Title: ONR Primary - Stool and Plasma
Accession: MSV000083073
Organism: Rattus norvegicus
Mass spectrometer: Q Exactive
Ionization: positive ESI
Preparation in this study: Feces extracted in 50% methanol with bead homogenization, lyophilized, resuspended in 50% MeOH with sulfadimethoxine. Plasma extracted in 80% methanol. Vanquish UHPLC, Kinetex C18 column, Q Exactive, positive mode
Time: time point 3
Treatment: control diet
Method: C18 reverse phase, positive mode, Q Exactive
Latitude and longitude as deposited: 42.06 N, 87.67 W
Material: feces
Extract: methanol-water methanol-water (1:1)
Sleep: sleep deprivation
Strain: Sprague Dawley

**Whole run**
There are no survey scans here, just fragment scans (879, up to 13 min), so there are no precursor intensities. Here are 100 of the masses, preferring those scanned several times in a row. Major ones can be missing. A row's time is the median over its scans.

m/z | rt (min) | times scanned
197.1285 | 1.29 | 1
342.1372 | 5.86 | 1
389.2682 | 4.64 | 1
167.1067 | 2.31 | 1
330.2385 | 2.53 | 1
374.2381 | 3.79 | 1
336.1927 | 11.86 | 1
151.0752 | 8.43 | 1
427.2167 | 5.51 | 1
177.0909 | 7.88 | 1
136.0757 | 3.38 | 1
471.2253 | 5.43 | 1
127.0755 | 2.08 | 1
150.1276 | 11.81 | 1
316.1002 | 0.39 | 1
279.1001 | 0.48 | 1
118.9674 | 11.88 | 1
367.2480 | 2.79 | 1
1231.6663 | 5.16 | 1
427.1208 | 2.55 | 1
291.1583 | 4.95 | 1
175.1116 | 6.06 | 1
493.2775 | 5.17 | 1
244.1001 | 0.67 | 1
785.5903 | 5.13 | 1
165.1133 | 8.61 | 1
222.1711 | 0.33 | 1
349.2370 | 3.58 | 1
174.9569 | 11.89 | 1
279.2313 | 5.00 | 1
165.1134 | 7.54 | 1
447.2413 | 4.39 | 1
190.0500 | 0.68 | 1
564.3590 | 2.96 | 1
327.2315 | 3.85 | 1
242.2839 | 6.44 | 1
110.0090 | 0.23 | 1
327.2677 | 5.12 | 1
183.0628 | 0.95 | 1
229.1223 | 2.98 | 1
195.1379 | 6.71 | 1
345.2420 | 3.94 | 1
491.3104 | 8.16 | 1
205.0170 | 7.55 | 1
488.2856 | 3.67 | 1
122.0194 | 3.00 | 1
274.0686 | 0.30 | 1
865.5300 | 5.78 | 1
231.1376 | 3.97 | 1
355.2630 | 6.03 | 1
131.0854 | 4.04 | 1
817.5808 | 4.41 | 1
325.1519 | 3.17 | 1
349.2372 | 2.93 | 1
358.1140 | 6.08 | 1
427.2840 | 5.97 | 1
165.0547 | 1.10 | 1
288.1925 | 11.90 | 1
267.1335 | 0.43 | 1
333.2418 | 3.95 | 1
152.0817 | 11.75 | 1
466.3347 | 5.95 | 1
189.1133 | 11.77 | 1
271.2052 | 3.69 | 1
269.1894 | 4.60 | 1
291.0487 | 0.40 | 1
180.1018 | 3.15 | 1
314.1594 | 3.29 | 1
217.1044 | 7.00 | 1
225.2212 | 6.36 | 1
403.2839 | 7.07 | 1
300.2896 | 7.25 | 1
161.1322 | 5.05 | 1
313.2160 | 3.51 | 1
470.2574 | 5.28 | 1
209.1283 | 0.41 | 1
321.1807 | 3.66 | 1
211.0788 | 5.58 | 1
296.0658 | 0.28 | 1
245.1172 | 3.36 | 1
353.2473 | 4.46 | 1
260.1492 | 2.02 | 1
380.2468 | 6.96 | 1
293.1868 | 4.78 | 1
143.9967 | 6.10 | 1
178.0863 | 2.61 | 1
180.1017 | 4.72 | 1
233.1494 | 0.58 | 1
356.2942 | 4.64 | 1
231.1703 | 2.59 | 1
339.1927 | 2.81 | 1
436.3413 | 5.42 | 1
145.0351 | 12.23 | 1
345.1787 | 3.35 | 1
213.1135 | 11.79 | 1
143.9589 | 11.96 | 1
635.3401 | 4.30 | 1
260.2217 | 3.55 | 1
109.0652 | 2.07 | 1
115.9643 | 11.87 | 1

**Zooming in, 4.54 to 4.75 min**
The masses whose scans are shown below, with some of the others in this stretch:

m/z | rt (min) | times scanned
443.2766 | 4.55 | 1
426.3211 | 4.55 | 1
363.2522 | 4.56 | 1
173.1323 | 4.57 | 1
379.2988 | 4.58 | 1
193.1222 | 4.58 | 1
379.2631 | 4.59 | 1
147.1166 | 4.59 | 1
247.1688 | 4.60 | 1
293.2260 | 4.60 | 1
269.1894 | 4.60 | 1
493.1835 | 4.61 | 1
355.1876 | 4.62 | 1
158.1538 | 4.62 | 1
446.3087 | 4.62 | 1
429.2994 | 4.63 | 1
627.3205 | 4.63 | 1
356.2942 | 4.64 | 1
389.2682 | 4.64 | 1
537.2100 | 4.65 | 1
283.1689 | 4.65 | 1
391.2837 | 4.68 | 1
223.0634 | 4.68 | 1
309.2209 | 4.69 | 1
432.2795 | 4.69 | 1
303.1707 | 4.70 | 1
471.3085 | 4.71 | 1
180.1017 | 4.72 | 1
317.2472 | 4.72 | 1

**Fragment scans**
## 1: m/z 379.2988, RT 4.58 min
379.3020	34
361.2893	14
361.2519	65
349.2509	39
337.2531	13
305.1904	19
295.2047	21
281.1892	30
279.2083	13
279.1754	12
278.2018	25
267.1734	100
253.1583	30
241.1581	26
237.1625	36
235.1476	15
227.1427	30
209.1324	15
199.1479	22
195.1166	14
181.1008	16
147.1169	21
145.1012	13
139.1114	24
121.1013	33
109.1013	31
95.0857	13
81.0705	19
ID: Tentative composition C27H39O+. Estimated probability 0.77. Likely class: Steroids and steroid derivatives. This scan alone may not settle the call.
Peak formulas, by exact mass: 81.0705 C6H9+ | 95.0857 C7H11+ | 109.1013 C8H13+ | 121.1013 C9H13+ | 139.1114 C9H15O+ | 145.1012 C11H13+ | 147.1169 C11H15+ | 181.1008 C14H13+ | 195.1166 C15H15+ | 199.1479 C15H19+ | 209.1324 C16H17+ | 227.1427 C16H19O+ | 235.1476 C18H19+ | 241.1581 C17H21O+ | 253.1583 C18H21O+ | 279.1754 C20H23O+ | 281.1892 C20H25O+ (loss of C7H14) | 337.2531 C24H33O+ (loss of C3H6) | 361.2893 C27H37+ (loss of H2O) | 379.3020 precursor

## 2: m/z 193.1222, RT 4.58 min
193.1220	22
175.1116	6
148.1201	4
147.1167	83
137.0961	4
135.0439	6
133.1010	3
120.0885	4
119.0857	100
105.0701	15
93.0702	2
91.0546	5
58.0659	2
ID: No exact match. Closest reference: Methyl jasmonate, CCC=CCC1C(=O)CCC1CC(=O)OC ([M+H-H2O]+ 207.1380), shifted by -14.0157 (-CH2). 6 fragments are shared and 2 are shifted. Ion formula C12H17O2+. The link is tentative.
Peak formulas, by exact mass: 91.0546 C7H7+ | 93.0702 C7H9+ | 105.0701 C8H9+ (loss of C4H8O2) | 119.0857 C9H11+ (loss of C3H6O2) | 133.1010 C10H13+ (loss of C2H4O2) | 147.1167 C11H15+ (loss of CH2O2) | 175.1116 C12H15O+ (loss of H2O) | 193.1220 precursor

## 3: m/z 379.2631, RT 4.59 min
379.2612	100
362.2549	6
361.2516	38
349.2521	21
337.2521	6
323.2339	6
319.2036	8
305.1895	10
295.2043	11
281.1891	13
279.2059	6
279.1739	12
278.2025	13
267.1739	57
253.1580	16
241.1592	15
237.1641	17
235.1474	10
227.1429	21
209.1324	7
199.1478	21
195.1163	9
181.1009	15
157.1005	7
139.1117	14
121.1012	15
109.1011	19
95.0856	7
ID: Precursor ion composition C26H35O2+; no structure assigned.
Peak formulas, by exact mass: 95.0856 C7H11+ | 109.1011 C8H13+ | 121.1012 C9H13+ | 139.1117 C9H15O+ | 157.1005 C12H13+ | 181.1009 C14H13+ | 195.1163 C15H15+ | 199.1478 C15H19+ | 209.1324 C16H17+ | 227.1429 C16H19O+ | 235.1474 C18H19+ | 237.1641 C18H21+ | 241.1592 C17H21O+ | 253.1580 C18H21O+ | 267.1739 C19H23O+ | 278.2025 C21H26+• | 279.1739 C20H23O+ | 305.1895 C22H25O+ (loss of C4H10O) | 337.2521 C24H33O+ (loss of C2H2O) | 349.2521 C25H33O+ (loss of CH2O) | 361.2516 C26H33O+ (loss of H2O) | 379.2612 precursor

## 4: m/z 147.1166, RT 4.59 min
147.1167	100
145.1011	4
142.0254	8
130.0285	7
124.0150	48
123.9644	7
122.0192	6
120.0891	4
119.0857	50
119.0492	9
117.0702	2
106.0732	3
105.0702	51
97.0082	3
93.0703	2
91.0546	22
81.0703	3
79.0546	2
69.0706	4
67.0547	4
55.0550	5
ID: The ion is C11H15+. Estimated probability 1.00.
Peak formulas, by exact mass: 55.0550 C4H7+ (loss of C7H8) | 67.0547 C5H7+ (loss of C6H8) | 69.0706 C5H9+ (loss of C6H6) | 79.0546 C6H7+ (loss of C5H8) | 81.0703 C6H9+ (loss of C5H6) | 91.0546 C7H7+ (loss of C4H8) | 93.0703 C7H9+ (loss of C4H6) | 105.0702 C8H9+ (loss of C3H6) | 119.0857 C9H11+ (loss of C2H4) | 147.1167 precursor

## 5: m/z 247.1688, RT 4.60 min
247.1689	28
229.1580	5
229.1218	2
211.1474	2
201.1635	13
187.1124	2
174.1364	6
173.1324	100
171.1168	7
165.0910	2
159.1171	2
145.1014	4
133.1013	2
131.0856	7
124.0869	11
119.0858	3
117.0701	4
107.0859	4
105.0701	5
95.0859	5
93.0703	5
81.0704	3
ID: The ion is C16H23O2+. Estimated probability 1.00.
Peak formulas, by exact mass: 93.0703 C7H9+ | 95.0859 C7H11+ | 105.0701 C8H9+ | 131.0856 C10H11+ | 171.1168 C13H15+ (loss of C3H8O2) | 173.1324 C13H17+ (loss of C3H6O2) | 201.1635 C15H21+ (loss of CH2O2) | 229.1580 C16H21O+ (loss of H2O) | 247.1689 precursor

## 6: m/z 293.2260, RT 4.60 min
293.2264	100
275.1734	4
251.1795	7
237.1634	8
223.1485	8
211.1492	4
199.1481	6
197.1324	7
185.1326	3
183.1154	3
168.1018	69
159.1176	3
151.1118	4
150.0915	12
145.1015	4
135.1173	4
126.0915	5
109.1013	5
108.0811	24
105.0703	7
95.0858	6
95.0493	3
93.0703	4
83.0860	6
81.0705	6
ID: Tentative composition C22H29+. This ion alone may not settle the call. Some main peaks are unassigned, so the spectrum may be mixed.

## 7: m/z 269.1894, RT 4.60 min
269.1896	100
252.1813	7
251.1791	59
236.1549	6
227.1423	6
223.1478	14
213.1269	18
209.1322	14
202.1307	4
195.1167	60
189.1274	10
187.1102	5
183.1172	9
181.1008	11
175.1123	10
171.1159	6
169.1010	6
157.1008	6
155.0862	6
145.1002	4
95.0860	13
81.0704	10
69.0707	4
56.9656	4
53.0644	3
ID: The ion is C19H25O+. Estimated probability 1.00.
Peak formulas, by exact mass: 69.0707 C5H9+ | 81.0704 C6H9+ | 95.0860 C7H11+ | 155.0862 C12H11+ | 157.1008 C12H13+ | 169.1010 C13H13+ | 175.1123 C12H15O+ (loss of C7H10) | 181.1008 C14H13+ (loss of C5H12O) | 183.1172 C14H15+ (loss of C5H10O) | 189.1274 C13H17O+ (loss of C6H8) | 195.1167 C15H15+ (loss of C4H10O) | 209.1322 C16H17+ (loss of C3H8O) | 213.1269 C15H17O+ (loss of C4H8) | 223.1478 C17H19+ (loss of C2H6O) | 227.1423 C16H19O+ (loss of C3H6) | 251.1791 C19H23+ (loss of H2O) | 269.1896 precursor

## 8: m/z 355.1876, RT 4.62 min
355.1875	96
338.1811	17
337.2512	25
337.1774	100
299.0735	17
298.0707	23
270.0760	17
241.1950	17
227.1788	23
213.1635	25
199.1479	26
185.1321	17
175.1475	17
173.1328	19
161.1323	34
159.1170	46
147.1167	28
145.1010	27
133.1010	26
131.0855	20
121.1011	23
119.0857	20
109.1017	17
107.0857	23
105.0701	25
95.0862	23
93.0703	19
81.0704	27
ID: C20H28NaO4+; most likely C20H28O4 as [M+Na]+. No structure assigned. Estimated probability 0.76.
Peak formulas, by exact mass: 81.0704 C6H9+ | 93.0703 C7H9+ | 95.0862 C7H11+ | 105.0701 C8H9+ | 107.0857 C8H11+ | 109.1017 C8H13+ | 119.0857 C9H11+ | 121.1011 C9H13+ | 131.0855 C10H11+ | 133.1010 C10H13+ | 145.1010 C11H13+ | 147.1167 C11H15+ | 159.1170 C12H15+ | 161.1323 C12H17+ | 173.1328 C13H17+ | 175.1475 C13H19+ | 185.1321 C14H17+ | 199.1479 C15H19+ | 213.1635 C16H21+ | 227.1788 C17H23+ | 241.1950 C18H25+ | 337.1774 C20H26NaO3+ (loss of H2O) | 355.1875 precursor

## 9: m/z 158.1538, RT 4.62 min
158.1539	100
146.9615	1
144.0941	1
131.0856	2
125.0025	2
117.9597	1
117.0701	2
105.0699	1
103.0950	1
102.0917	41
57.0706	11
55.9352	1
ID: C9H20NO+; most likely C9H19NO as [M+H]+. No structure assigned. This scan alone may not settle the call. Estimated probability 0.92.
Peak formulas, by exact mass: 57.0706 C4H9+ | 102.0917 C5H12NO+ (loss of C4H8) | 158.1539 precursor

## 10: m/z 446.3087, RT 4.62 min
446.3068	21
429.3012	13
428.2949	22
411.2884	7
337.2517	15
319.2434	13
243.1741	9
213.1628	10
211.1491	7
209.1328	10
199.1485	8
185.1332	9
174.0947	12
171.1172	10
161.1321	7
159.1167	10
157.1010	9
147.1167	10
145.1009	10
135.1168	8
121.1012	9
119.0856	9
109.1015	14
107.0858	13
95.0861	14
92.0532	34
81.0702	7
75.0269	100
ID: Tentative composition C27H44NO2S+. Estimated probability 0.72.
Chance of each structure: CSCCNC(=O)CCC(C)C1CCC2C3C(O)C(O)C4CC(O)CCC4(C)C3CCC12C as [M+H-2H2O]+ (17%) | CSCCNC(=O)CCC(C)C1CCC2C3C(O)CC4CC(=O)CCC4(C)C3CCC12C as [M+H-H2O]+ (in silico) (6%) | other (77%)
Peak formulas, by exact mass: 75.0269 C3H7S+ | 81.0702 C6H9+ | 92.0532 C3H10NS+ | 95.0861 C7H11+ | 107.0858 C8H11+ | 109.1015 C8H13+ | 119.0856 C9H11+ | 121.1012 C9H13+ | 135.1168 C10H15+ | 145.1009 C11H13+ | 147.1167 C11H15+ | 157.1010 C12H13+ | 159.1167 C12H15+ | 161.1321 C12H17+ | 171.1172 C13H15+ | 174.0947 C8H16NOS+ | 185.1332 C14H17+ | 199.1485 C15H19+ | 209.1328 C16H17+ | 211.1491 C16H19+ | 243.1741 C17H23O+ | 319.2434 C24H31+ | 337.2517 C24H33O+ | 446.3068 precursor

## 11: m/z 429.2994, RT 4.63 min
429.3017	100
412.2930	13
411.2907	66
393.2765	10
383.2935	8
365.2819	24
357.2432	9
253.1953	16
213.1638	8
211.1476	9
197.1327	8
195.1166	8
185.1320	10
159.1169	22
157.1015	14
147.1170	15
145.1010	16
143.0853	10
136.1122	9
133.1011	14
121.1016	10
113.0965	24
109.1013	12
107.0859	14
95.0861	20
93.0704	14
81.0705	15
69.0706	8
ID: The ion is C27H41O4+. Estimated probability 1.00.
Peak formulas, by exact mass: 69.0706 C5H9+ | 81.0705 C6H9+ | 93.0704 C7H9+ | 95.0861 C7H11+ | 107.0859 C8H11+ | 109.1013 C8H13+ | 113.0965 C7H13O+ | 121.1016 C9H13+ | 133.1011 C10H13+ | 143.0853 C11H11+ | 145.1010 C11H13+ | 147.1170 C11H15+ | 157.1015 C12H13+ | 159.1169 C12H15+ | 185.1320 C14H17+ | 195.1166 C15H15+ | 197.1327 C15H17+ | 211.1476 C16H19+ | 213.1638 C16H21+ | 253.1953 C19H25+ | 357.2432 C23H33O3+ (loss of C4H8O) | 383.2935 C26H39O2+ (loss of CH2O2) | 411.2907 C27H39O3+ (loss of H2O) | 429.3017 precursor

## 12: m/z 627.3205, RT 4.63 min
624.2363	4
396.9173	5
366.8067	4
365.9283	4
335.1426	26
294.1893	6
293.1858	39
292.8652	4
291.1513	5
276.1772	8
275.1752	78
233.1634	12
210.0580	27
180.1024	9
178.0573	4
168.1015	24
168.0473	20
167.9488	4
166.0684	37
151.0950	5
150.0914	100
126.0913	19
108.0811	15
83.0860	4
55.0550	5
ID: C33H47N4O6S+; most likely C33H46N4O6S as [M+H]+. No structure assigned. Estimated probability 0.81.
Peak formulas, by exact mass: 55.0550 C4H7+ | 83.0860 C6H11+ | 108.0811 C7H10N+ | 126.0913 C7H12NO+ | 150.0914 C9H12NO+ | 166.0684 C9H12NS+ | 168.0473 C8H10NOS+ | 168.1015 C9H14NO2+ | 180.1024 C10H14NO2+ | 210.0580 C10H12NO2S+ | 275.1752 C16H23N2O2+ | 293.1858 C16H25N2O3+

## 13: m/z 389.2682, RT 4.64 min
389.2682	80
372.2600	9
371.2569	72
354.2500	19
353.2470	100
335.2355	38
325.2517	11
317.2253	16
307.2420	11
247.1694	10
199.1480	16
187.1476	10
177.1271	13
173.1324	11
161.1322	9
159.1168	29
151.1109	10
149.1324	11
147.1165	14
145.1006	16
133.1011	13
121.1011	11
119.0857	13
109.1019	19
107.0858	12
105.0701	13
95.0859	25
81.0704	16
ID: The ion is C24H37O4+. Estimated probability 0.97. Likely class: Steroids and steroid derivatives. This scan alone may not settle the call.
Chance of each structure for C24H36O4 [M+H]+: 7alpha-hydroxy-3-oxochol-4-en-24-oate, CC(CCC(=O)O)C1CCC2C3C(O)CC4=CC(=O)CCC4(C)C3CCC12C (6%) | 3beta-Hydroxy-11-oxo-5beta-chol-8-en-24-oic Acid, CC(CCC(=O)O)C1CCC2C3=C(C(=O)CC21C)C1(C)CCC(O)CC1CC3 (5%) | 3,6-Diketocholanic acid, CC(CCC(=O)O)C1CCC2C3CC(=O)C4CC(=O)CCC4(C)C3CCC12C (4%) | 3,12-Diketocholanic acid, CC(CCC(=O)O)C1CCC2C3CCC4CC(=O)CCC4(C)C3CC(=O)C12C (3%) | other (82%)
Peak formulas, by exact mass: 81.0704 C6H9+ | 95.0859 C7H11+ | 105.0701 C8H9+ | 107.0858 C8H11+ | 109.1019 C8H13+ | 119.0857 C9H11+ | 121.1011 C9H13+ | 133.1011 C10H13+ | 145.1006 C11H13+ | 147.1165 C11H15+ | 149.1324 C11H17+ | 151.1109 C10H15O+ | 159.1168 C12H15+ | 161.1322 C12H17+ | 173.1324 C13H17+ | 177.1271 C12H17O+ | 187.1476 C14H19+ | 199.1480 C15H19+ | 247.1694 C16H23O2+ | 307.2420 C23H31+ | 325.2517 C23H33O+ (loss of CH2O2 + H2O) | 353.2470 C24H33O2+ (loss of 2 H2O) | 389.2682 precursor

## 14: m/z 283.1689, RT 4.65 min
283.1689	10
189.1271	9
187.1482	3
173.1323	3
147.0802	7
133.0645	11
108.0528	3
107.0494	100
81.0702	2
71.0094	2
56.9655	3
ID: The ion is C19H23O2+. Estimated probability 1.00.
Chance of each structure for C19H24O3 [M+H-H2O]+: Centrolobol, Oc1ccc(CCCCC(O)CCc2ccc(O)cc2)cc1 (10%) | other (90%)
Peak formulas, by exact mass: 107.0494 C7H7O+ | 133.0645 C9H9O+ | 147.0802 C10H11O+ | 189.1271 C13H17O+ (loss of C6H6O) | 283.1689 precursor

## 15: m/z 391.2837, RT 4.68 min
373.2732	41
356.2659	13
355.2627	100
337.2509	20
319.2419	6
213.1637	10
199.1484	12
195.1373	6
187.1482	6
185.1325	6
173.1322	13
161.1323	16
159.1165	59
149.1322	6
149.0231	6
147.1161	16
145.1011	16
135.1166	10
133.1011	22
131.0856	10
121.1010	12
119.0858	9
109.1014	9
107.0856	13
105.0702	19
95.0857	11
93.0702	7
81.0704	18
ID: C24H39O4+; most likely C24H38O4 as [M+H]+. No structure assigned. Estimated probability 0.81. Likely class: Steroids and steroid derivatives.
Chance of each structure for C24H38O4 [M+H]+: CC(CCC(=O)O)C1CCC2C3CC(=O)C4CC(O)CCC4(C)C3CCC12C (9%) | 3beta,7beta-Dihydroxychol-5-en-24-oic Acid, CC(CCC(=O)O)C1CCC2C3C(O)C=C4CC(O)CCC4(C)C3CCC12C (5%) | other (86%)
Peak formulas, by exact mass: 81.0704 C6H9+ | 93.0702 C7H9+ | 95.0857 C7H11+ | 105.0702 C8H9+ | 107.0856 C8H11+ | 109.1014 C8H13+ | 119.0858 C9H11+ | 121.1010 C9H13+ | 131.0856 C10H11+ | 133.1011 C10H13+ | 135.1166 C10H15+ | 145.1011 C11H13+ | 147.1161 C11H15+ | 149.0231 C8H5O3+ | 149.1322 C11H17+ | 159.1165 C12H15+ | 161.1323 C12H17+ | 173.1322 C13H17+ | 185.1325 C14H17+ | 187.1482 C14H19+ | 195.1373 C12H19O2+ | 199.1484 C15H19+ | 213.1637 C16H21+ | 319.2419 C24H31+ | 355.2627 C24H35O2+ (loss of 2 H2O) | 373.2732 C24H37O3+ (loss of H2O)

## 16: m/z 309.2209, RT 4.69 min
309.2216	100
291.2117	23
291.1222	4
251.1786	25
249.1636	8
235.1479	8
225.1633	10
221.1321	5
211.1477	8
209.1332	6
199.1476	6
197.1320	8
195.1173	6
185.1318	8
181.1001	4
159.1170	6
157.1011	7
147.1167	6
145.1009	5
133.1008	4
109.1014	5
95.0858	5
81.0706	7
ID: The ion is C22H29O+. Estimated probability 0.97.
Peak formulas, by exact mass: 81.0706 C6H9+ | 95.0858 C7H11+ | 109.1014 C8H13+ | 133.1008 C10H13+ | 145.1009 C11H13+ | 147.1167 C11H15+ | 157.1011 C12H13+ | 159.1170 C12H15+ | 185.1318 C14H17+ | 195.1173 C15H15+ | 197.1320 C15H17+ | 199.1476 C15H19+ | 209.1332 C16H17+ | 211.1477 C16H19+ (loss of C6H10O) | 221.1321 C17H17+ (loss of C5H12O) | 225.1633 C17H21+ (loss of C5H8O) | 235.1479 C18H19+ (loss of C4H10O) | 249.1636 C19H21+ (loss of C3H8O) | 291.2117 C22H27+ (loss of H2O) | 309.2216 precursor

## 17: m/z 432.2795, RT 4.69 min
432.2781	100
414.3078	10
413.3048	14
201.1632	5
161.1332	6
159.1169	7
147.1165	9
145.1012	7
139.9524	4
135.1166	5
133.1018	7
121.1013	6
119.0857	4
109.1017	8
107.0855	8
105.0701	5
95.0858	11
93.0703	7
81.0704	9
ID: C24H40NaO5+; most likely C24H40O5 as [M+Na]+. No structure assigned. What was isolated is the M+1 isotope of that ion. Estimated probability 0.74.

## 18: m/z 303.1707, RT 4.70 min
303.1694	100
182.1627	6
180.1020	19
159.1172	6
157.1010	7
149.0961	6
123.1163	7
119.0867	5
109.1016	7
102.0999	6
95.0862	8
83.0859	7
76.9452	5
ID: C17H23N2O3+; most likely C17H22N2O3 as [M+H]+. No structure assigned. This scan alone may not settle the call. Estimated probability 0.79.
Chance of each structure for C17H22N2O3 [M+H]+: CCC1=C(C)C(=O)NC1=Cc1[nH]c(C)c(CCC(=O)O)c1C (11%) | other (89%)
Peak formulas, by exact mass: 83.0859 C6H11+ | 95.0862 C7H11+ | 109.1016 C8H13+ | 123.1163 C9H15+ | 149.0961 C10H13O+ | 157.1010 C12H13+ | 159.1172 C12H15+ | 180.1020 C10H14NO2+ | 303.1694 precursor

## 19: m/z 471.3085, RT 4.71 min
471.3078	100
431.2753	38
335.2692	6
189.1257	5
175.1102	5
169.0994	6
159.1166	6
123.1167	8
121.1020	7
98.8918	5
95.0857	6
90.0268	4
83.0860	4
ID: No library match. Formula: undetermined. By mass alone: 159.1166 C12H15+, 123.1167 C9H15+, 95.0857 C7H11+, 83.0860 C6H11+.

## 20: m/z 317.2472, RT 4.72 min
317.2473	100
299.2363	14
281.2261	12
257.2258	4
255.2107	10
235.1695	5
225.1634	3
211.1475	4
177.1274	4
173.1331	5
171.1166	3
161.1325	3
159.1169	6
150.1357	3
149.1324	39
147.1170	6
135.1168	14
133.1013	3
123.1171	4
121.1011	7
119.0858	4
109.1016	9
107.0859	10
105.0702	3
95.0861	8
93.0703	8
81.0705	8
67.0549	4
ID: The ion is C21H33O2+. Estimated probability 1.00. Likely class: Steroids and steroid derivatives.
Chance of each structure for C21H32O2 [M+H]+: CC(=O)C1=CCC2C3CCC4CC(O)CCC4(C)C3CCC12C (23%) | CC(=O)C1CC(=O)C2C3CCC4CCCCC4(C)C3CCC12C (3%) | other (74%)
Peak formulas, by exact mass: 67.0549 C5H7+ | 81.0705 C6H9+ | 93.0703 C7H9+ | 95.0861 C7H11+ | 105.0702 C8H9+ | 107.0859 C8H11+ | 109.1016 C8H13+ | 119.0858 C9H11+ | 121.1011 C9H13+ | 123.1171 C9H15+ | 133.1013 C10H13+ | 135.1168 C10H15+ | 147.1170 C11H15+ | 149.1324 C11H17+ | 159.1169 C12H15+ | 161.1325 C12H17+ | 171.1166 C13H15+ | 173.1331 C13H17+ | 177.1274 C12H17O+ | 235.1695 C15H23O2+ (loss of C6H10) | 255.2107 C19H27+ (loss of C2H6O2) | 257.2258 C19H29+ (loss of C2H4O2) | 281.2261 C21H29+ (loss of 2 H2O) | 299.2363 C21H31O+ (loss of H2O) | 317.2473 precursor

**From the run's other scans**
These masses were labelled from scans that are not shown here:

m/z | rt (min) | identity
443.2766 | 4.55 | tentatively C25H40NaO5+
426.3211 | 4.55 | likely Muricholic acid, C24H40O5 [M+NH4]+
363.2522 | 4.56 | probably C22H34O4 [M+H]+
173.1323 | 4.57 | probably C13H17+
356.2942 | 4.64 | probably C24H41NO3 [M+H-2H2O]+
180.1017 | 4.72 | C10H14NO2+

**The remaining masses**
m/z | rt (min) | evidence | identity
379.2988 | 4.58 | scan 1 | tentatively C27H39O+
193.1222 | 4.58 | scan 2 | C12H17O2+
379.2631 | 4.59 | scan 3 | C26H35O2+
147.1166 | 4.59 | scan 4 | C11H15+
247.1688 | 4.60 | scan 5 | C16H23O2+
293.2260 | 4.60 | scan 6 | tentatively C22H29+ (the spectrum may be mixed)
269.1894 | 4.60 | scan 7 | C19H25O+
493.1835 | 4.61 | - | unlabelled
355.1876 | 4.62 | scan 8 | probably C20H28O4 [M+Na]+
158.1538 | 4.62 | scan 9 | probably C9H19NO [M+H]+
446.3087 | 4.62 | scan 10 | tentatively C27H44NO2S+
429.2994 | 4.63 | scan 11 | C27H41O4+
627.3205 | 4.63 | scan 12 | probably C33H46N4O6S [M+H]+
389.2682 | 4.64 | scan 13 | probably C24H37O4+
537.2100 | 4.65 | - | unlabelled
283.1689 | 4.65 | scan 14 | C19H23O2+
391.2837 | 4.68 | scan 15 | probably C24H38O4 [M+H]+
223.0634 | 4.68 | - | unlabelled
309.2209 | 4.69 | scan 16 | C22H29O+
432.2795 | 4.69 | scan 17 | perhaps an isotope peak of C24H40NaO5+
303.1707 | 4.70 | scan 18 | probably C17H22N2O3 [M+H]+
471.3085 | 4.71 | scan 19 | unlabelled
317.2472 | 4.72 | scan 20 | C21H33O2+